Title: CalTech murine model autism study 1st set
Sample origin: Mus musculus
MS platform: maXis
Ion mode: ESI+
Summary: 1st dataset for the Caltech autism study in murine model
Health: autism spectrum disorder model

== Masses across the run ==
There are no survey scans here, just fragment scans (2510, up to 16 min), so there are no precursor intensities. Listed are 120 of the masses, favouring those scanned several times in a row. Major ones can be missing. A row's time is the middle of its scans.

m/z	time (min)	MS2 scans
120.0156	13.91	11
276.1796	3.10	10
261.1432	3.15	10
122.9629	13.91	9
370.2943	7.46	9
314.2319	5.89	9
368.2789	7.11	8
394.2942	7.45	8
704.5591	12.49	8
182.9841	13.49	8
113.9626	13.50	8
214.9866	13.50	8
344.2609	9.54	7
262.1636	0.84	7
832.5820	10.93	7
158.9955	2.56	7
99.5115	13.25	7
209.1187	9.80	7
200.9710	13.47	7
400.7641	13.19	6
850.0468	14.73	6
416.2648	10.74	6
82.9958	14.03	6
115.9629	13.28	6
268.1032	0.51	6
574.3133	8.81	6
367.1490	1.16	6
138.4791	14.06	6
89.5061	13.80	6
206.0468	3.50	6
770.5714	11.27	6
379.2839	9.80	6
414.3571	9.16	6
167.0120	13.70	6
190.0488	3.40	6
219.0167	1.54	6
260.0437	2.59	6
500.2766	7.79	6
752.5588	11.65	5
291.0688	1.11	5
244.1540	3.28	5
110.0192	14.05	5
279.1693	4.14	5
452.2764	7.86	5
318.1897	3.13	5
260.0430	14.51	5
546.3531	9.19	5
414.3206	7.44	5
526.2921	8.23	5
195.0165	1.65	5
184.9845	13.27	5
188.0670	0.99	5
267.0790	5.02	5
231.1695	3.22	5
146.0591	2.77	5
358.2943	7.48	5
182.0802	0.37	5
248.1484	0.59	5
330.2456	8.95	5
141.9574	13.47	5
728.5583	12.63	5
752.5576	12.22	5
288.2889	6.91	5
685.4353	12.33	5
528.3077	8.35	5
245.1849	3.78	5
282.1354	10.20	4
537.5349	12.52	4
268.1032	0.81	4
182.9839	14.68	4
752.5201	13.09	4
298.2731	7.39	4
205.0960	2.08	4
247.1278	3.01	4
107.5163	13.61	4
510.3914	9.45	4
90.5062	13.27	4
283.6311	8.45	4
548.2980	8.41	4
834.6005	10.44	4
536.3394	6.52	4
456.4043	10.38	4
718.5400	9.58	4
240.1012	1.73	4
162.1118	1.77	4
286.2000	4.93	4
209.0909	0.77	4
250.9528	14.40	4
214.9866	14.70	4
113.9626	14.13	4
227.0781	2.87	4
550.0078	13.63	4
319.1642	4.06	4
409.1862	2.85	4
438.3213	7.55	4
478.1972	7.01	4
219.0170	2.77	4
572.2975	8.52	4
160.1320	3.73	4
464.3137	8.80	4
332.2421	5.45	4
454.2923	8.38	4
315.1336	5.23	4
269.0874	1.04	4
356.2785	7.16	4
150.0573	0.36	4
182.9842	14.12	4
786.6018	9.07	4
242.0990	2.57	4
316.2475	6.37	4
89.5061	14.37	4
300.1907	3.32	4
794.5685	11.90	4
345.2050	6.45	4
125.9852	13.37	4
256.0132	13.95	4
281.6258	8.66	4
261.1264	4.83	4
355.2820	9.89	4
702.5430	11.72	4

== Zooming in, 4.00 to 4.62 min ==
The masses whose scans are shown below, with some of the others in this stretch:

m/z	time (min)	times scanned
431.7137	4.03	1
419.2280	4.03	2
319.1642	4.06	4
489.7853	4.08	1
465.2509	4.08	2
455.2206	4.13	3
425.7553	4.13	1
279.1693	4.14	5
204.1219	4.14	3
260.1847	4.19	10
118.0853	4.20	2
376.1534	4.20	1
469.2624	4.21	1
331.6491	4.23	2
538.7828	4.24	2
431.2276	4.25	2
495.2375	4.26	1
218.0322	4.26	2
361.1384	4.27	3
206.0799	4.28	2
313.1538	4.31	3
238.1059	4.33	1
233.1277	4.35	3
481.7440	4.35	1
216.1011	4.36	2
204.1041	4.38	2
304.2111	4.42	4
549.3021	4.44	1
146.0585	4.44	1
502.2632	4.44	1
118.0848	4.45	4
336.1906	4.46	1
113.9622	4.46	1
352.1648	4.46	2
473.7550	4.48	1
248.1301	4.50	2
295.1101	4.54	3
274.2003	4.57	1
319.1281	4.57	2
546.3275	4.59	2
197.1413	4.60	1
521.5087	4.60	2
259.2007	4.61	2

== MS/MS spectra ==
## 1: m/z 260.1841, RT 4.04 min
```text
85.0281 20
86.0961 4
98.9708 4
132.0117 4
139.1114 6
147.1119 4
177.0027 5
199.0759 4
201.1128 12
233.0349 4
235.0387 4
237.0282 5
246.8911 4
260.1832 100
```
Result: Ion formula C13H26NO4+; adduct and structure open. This scan alone may not settle the call.

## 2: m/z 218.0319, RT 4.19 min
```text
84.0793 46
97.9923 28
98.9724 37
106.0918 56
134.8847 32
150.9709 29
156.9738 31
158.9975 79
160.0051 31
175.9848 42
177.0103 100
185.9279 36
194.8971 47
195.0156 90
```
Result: Losses from the precursor: C3H6 to 175.9848. No confident formula. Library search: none.

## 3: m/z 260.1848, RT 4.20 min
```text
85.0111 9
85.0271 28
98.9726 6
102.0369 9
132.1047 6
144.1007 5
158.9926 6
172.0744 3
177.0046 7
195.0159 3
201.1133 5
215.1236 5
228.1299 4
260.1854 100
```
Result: Tentative composition C13H26NO4+.

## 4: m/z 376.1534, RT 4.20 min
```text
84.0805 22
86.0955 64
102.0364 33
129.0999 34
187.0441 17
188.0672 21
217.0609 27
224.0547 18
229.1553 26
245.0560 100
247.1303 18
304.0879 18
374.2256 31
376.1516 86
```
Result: By mass alone: 86.0955 C5H12N+, 84.0805 C5H10N+. Commonly read as 86.0955 (leucine or isoleucine immonium), 84.0805 (lysine or pipecolate immonium), though other structures fit. No confident formula. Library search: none.

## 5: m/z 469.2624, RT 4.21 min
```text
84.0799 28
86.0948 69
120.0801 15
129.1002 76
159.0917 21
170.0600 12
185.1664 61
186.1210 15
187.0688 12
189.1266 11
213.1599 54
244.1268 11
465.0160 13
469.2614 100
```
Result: By mass alone: 120.0801 C8H10N+, 86.0948 C5H12N+, 84.0799 C5H10N+. Commonly read as 120.0801 (phenylalanine immonium), 86.0948 (leucine or isoleucine immonium), 84.0799 (lysine or pipecolate immonium), though other structures fit. No confident formula. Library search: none.

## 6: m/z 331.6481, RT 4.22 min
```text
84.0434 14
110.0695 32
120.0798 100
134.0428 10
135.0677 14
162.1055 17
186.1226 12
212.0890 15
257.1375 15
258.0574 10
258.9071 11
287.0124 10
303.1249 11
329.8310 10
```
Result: By mass alone: 120.0798 C8H10N+. Commonly read as 120.0798 (phenylalanine immonium), though other structures fit. No confident formula. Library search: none.

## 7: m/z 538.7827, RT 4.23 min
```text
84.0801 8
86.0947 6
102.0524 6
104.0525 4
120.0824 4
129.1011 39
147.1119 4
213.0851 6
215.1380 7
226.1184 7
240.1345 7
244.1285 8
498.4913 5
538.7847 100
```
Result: By mass alone: 86.0947 C5H12N+, 84.0801 C5H10N+. Commonly read as 84.0801 (lysine or pipecolate immonium), though other structures fit. No confident formula. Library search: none.

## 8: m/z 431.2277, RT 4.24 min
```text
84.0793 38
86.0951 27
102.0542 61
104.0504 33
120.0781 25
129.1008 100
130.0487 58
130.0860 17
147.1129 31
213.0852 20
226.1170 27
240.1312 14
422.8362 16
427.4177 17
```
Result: By mass alone: 130.0487 C5H8NO3+, 102.0542 C4H8NO2+, 86.0951 C5H12N+, 84.0793 C5H10N+. Commonly read as 86.0951 (leucine or isoleucine immonium), 84.0793 (lysine or pipecolate immonium), though other structures fit. No confident formula. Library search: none.

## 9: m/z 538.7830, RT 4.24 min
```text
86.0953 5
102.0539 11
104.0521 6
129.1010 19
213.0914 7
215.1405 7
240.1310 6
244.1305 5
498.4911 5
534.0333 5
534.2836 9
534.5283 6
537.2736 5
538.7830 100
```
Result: By mass alone: 102.0539 C4H8NO2+, 86.0953 C5H12N+. Commonly read as 86.0953 (leucine or isoleucine immonium), though other structures fit. No confident formula. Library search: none.

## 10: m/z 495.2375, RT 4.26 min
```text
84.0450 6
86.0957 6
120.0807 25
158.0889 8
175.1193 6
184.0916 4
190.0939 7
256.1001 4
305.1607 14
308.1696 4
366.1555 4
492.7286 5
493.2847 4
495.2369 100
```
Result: By mass alone: 120.0807 C8H10N+, 86.0957 C5H12N+, 84.0450 C4H6NO+. Commonly read as 120.0807 (phenylalanine immonium), 86.0957 (leucine or isoleucine immonium), 84.0450 (glutamate or glutamine fragment), though other structures fit. No confident formula. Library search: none.

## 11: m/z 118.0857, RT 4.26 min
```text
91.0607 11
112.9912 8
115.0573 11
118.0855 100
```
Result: Tentative composition C5H12NO2+. This scan alone may not settle the call.

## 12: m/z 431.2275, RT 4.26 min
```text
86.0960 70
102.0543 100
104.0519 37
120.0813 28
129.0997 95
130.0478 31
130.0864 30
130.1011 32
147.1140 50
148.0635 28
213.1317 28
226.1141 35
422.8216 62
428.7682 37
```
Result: By mass alone: 130.0864 C6H12NO2+, 120.0813 C8H10N+, 102.0543 C4H8NO2+, 86.0960 C5H12N+. Commonly read as 120.0813 (phenylalanine immonium), 86.0960 (leucine or isoleucine immonium), though other structures fit. No confident formula. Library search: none.

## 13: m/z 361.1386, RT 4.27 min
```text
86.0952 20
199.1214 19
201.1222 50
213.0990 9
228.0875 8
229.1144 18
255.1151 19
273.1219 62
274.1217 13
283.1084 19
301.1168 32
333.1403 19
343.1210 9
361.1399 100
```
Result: Tentative composition C18H21N2O6+. Estimated probability 0.78.
Peak formulas, by exact mass:
361.1399 = precursor
333.1403 = C17H21N2O5+ (CO lost)
301.1168 = C16H17N2O4+ (C2H4O2 lost)
283.1084 = C16H15N2O3+ (C2H6O3 lost)
273.1219 = C15H17N2O3+ (C3H4O3 lost)
199.1214 = C13H15N2+
86.0952 = C5H12N+

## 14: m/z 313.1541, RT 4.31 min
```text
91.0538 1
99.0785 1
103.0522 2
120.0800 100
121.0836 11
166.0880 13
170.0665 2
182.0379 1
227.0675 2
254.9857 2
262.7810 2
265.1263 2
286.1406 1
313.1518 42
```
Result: [M+H]+ of C18H20N2O3; a weak lead is Phe-Phe, NC(Cc1ccccc1)C(=O)NC(Cc1ccccc1)C(=O)O or something close to it. This scan alone may not settle the call. Estimated probability 0.52.
Peak formulas, by exact mass:
313.1518 = precursor
120.0800 = C8H10N+

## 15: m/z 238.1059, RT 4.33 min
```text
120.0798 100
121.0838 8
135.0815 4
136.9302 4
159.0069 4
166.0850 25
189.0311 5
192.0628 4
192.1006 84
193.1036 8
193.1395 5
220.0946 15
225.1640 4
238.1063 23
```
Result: Ion C12H16NO4+, likely [M+H]+ of C12H15NO4; structure open. Estimated probability 0.96.
Peak formulas, by exact mass:
238.1063 = precursor
220.0946 = C12H14NO3+ (H2O lost)
192.1006 = C11H14NO2+ (CH2O2 lost)
166.0850 = C9H12NO2+ (C3H4O2 lost)
120.0798 = C8H10N+

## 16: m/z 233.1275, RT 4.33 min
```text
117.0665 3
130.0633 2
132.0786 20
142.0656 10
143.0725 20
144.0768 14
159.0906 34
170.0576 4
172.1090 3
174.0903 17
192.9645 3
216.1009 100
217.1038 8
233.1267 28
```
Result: Ion C13H17N2O2+, likely [M+H]+ of C13H16N2O2; structure open. This scan alone may not settle the call. Estimated probability 0.84.
Peak formulas, by exact mass:
233.1267 = precursor
216.1009 = C13H14NO2+ (NH3 lost)
174.0903 = C11H12NO+ (C2H5NO lost)
159.0906 = C10H11N2+ (C3H6O2 lost)
Candidates for C13H16N2O2 [M+H]+, with the chance of each:
Tryptophan ethyl ester, CCOC(=O)C(N)Cc1c[nH]c2ccccc12 0.14
ethyl 2-amino-3-(1H-indol-4-yl)propanoate, CCOC(=O)C(N)Cc1cccc2[nH]ccc12 0.06
not listed 0.80

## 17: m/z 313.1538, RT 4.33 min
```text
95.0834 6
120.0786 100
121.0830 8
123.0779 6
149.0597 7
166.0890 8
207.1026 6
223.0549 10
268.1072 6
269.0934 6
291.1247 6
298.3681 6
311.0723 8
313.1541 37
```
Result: [M+H]+ of C18H20N2O3; a weak lead is Phe-Phe, NC(Cc1ccccc1)C(=O)NC(Cc1ccccc1)C(=O)O or something close to it. Estimated probability 0.58. Likely class: Carboxylic acids and derivatives.
Peak formulas, by exact mass:
313.1541 = precursor
149.0597 = C9H9O2+

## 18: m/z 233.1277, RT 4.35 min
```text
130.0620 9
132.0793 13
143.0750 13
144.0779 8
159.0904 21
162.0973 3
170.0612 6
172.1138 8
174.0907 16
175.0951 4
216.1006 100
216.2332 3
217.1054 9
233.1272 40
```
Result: Ion C13H17N2O2+, likely [M+H]+ of C13H16N2O2; structure open. This scan alone may not settle the call. Estimated probability 0.84.
Peak formulas, by exact mass:
233.1272 = precursor
216.1006 = C13H14NO2+ (NH3 lost)
174.0907 = C11H12NO+ (C2H5NO lost)
159.0904 = C10H11N2+ (C3H6O2 lost)
132.0793 = C9H10N+
Candidates for C13H16N2O2 [M+H]+, with the chance of each:
Tryptophan ethyl ester, CCOC(=O)C(N)Cc1c[nH]c2ccccc12 0.14
ethyl 2-amino-3-(1H-indol-4-yl)propanoate, CCOC(=O)C(N)Cc1cccc2[nH]ccc12 0.06
not listed 0.80

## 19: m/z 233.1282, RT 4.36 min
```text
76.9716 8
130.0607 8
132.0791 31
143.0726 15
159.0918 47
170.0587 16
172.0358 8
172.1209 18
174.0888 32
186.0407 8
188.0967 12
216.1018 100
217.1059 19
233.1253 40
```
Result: Ion C13H17N2O2+, likely [M+H]+ of C13H16N2O2; structure open. This scan alone may not settle the call. Estimated probability 0.84.
Peak formulas, by exact mass:
233.1253 = precursor
216.1018 = C13H14NO2+ (NH3 lost)
170.0587 = C11H8NO+
159.0918 = C10H11N2+ (C3H6O2 lost)
132.0791 = C9H10N+
Candidates for C13H16N2O2 [M+H]+, with the chance of each:
Tryptophan ethyl ester, CCOC(=O)C(N)Cc1c[nH]c2ccccc12 0.14
ethyl 2-amino-3-(1H-indol-4-yl)propanoate, CCOC(=O)C(N)Cc1cccc2[nH]ccc12 0.06
not listed 0.80

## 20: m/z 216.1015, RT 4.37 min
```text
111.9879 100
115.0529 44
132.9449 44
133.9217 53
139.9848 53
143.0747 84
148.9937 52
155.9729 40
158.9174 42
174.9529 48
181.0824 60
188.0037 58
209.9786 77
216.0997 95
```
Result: Appears at about the same time as scan 16, and the two masses fit one molecule, C13H16N2O2, as [M+H]+ there and [M+H-NH3]+ here. That would make the ion C13H14NO2+.

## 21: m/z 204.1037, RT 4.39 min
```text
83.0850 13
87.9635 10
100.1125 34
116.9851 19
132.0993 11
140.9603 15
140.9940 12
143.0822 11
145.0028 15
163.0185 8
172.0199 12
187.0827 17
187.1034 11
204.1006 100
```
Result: By mass alone: 100.1125 C6H14N+, 83.0850 C6H11+. No confident formula. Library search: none.

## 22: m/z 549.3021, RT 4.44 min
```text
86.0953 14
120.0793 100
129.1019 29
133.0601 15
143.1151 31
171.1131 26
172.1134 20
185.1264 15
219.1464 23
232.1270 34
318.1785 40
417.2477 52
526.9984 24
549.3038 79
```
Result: Tentative composition C26H41N6O7+. Estimated probability 0.57.
Peak formulas, by exact mass:
549.3038 = precursor
417.2477 = C22H33N4O4+
318.1785 = C17H24N3O3+
232.1270 = C9H18N3O4+
185.1264 = C9H17N2O2+
171.1131 = C8H15N2O2+
133.0601 = C4H9N2O3+
129.1019 = C6H13N2O+
120.0793 = C8H10N+
86.0953 = C5H12N+
Candidates, with the chance of each:
CCCC(N)C(=O)NC(Cc1ccccc1)C(=O)NC(C(=O)NC(C)C(=O)NC(CC(N)=O)C(=O)O)C(C)C as [M+H]+ (in silico) 0.05
COCC(=O)N1CC2CNC(=O)C(C(C)C)NC(=O)CN(C)C(=O)C(Cc3ccccc3)NC(=O)C(C1)O2 as [M+NH4]+ 0.04
CC(=O)NC(CCCCN)C(=O)NC(Cc1ccccc1)C(=O)NC(C(=O)NC(CC(=O)O)C(N)=O)C(C)C as [M+H]+ (in silico) 0.03
not listed 0.88

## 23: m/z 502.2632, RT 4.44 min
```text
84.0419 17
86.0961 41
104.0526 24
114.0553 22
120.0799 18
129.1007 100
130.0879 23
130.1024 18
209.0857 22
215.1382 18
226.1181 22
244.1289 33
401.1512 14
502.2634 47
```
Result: By mass alone: 120.0799 C8H10N+, 114.0553 C5H8NO2+, 86.0961 C5H12N+. Commonly read as 120.0799 (phenylalanine immonium), 86.0961 (leucine or isoleucine immonium), though other structures fit. No confident formula. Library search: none.

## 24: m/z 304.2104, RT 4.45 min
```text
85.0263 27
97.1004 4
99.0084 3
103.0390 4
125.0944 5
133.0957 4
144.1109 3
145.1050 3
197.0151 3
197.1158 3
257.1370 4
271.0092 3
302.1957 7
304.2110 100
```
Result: Ion formula C15H30NO5+; adduct and structure open.

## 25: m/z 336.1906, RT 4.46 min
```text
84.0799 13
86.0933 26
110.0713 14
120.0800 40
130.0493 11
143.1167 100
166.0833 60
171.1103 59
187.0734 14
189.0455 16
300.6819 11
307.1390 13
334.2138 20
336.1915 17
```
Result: Ion C17H26N3O4+, likely [M+H]+ of C17H25N3O4; structure open.

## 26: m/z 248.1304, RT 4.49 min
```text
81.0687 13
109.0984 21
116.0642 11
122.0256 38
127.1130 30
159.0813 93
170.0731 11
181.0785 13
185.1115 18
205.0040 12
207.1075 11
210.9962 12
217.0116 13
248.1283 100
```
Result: Ion formula C11H22NO3S+; adduct and structure open. This scan alone may not settle the call. Much of the strong signal is not assigned to this ion.

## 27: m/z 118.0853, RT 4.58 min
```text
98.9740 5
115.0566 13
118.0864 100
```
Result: Tentative composition C5H12NO2+. This scan alone may not settle the call.

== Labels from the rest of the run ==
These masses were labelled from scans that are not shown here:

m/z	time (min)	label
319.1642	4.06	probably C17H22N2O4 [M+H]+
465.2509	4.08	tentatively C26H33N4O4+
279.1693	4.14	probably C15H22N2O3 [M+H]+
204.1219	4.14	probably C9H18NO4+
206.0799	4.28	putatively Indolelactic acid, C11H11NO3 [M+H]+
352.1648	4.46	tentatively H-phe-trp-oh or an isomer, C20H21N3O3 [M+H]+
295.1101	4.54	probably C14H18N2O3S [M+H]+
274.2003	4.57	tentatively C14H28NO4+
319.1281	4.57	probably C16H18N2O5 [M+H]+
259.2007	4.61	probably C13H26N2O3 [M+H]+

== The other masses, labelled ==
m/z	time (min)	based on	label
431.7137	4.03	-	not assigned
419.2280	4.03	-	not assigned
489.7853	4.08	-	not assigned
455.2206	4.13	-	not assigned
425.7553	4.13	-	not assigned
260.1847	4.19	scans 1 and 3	probably C13H26NO4+
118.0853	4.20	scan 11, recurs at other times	tentatively C5H12NO2+ (perhaps background, or a peak's tail)
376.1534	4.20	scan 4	not assigned
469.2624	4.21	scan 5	not assigned
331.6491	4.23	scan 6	not assigned
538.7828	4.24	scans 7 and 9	not assigned
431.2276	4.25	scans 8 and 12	not assigned
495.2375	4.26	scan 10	not assigned
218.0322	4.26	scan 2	not assigned
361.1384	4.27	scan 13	tentatively C18H21N2O6+
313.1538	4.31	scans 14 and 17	tentatively Phe-Phe or an isomer, C18H20N2O3 [M+H]+
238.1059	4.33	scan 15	probably C12H15NO4 [M+H]+
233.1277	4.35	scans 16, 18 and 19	probably C13H16N2O2 [M+H]+
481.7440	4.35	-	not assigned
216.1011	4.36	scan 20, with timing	probably [M+H-NH3]+ of the molecule that gives 233.1277 (C13H16N2O2)
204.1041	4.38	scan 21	not assigned
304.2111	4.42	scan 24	probably C15H30NO5+
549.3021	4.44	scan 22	tentatively C26H41N6O7+
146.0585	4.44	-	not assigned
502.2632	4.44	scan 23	not assigned
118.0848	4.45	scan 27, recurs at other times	tentatively C5H12NO2+ (perhaps background, or a peak's tail)
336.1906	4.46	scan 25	probably C17H25N3O4 [M+H]+
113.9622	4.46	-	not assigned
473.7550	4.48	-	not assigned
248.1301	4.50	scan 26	probably C11H22NO3S+ (the spectrum may be mixed)
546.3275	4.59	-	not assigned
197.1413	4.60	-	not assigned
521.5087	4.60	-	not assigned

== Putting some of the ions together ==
- At 4.35 min, 2 masses probably come from one molecule, C13H16N2O2: 233.1277 [M+H]+ and 216.1011 [M+H-NH3]+.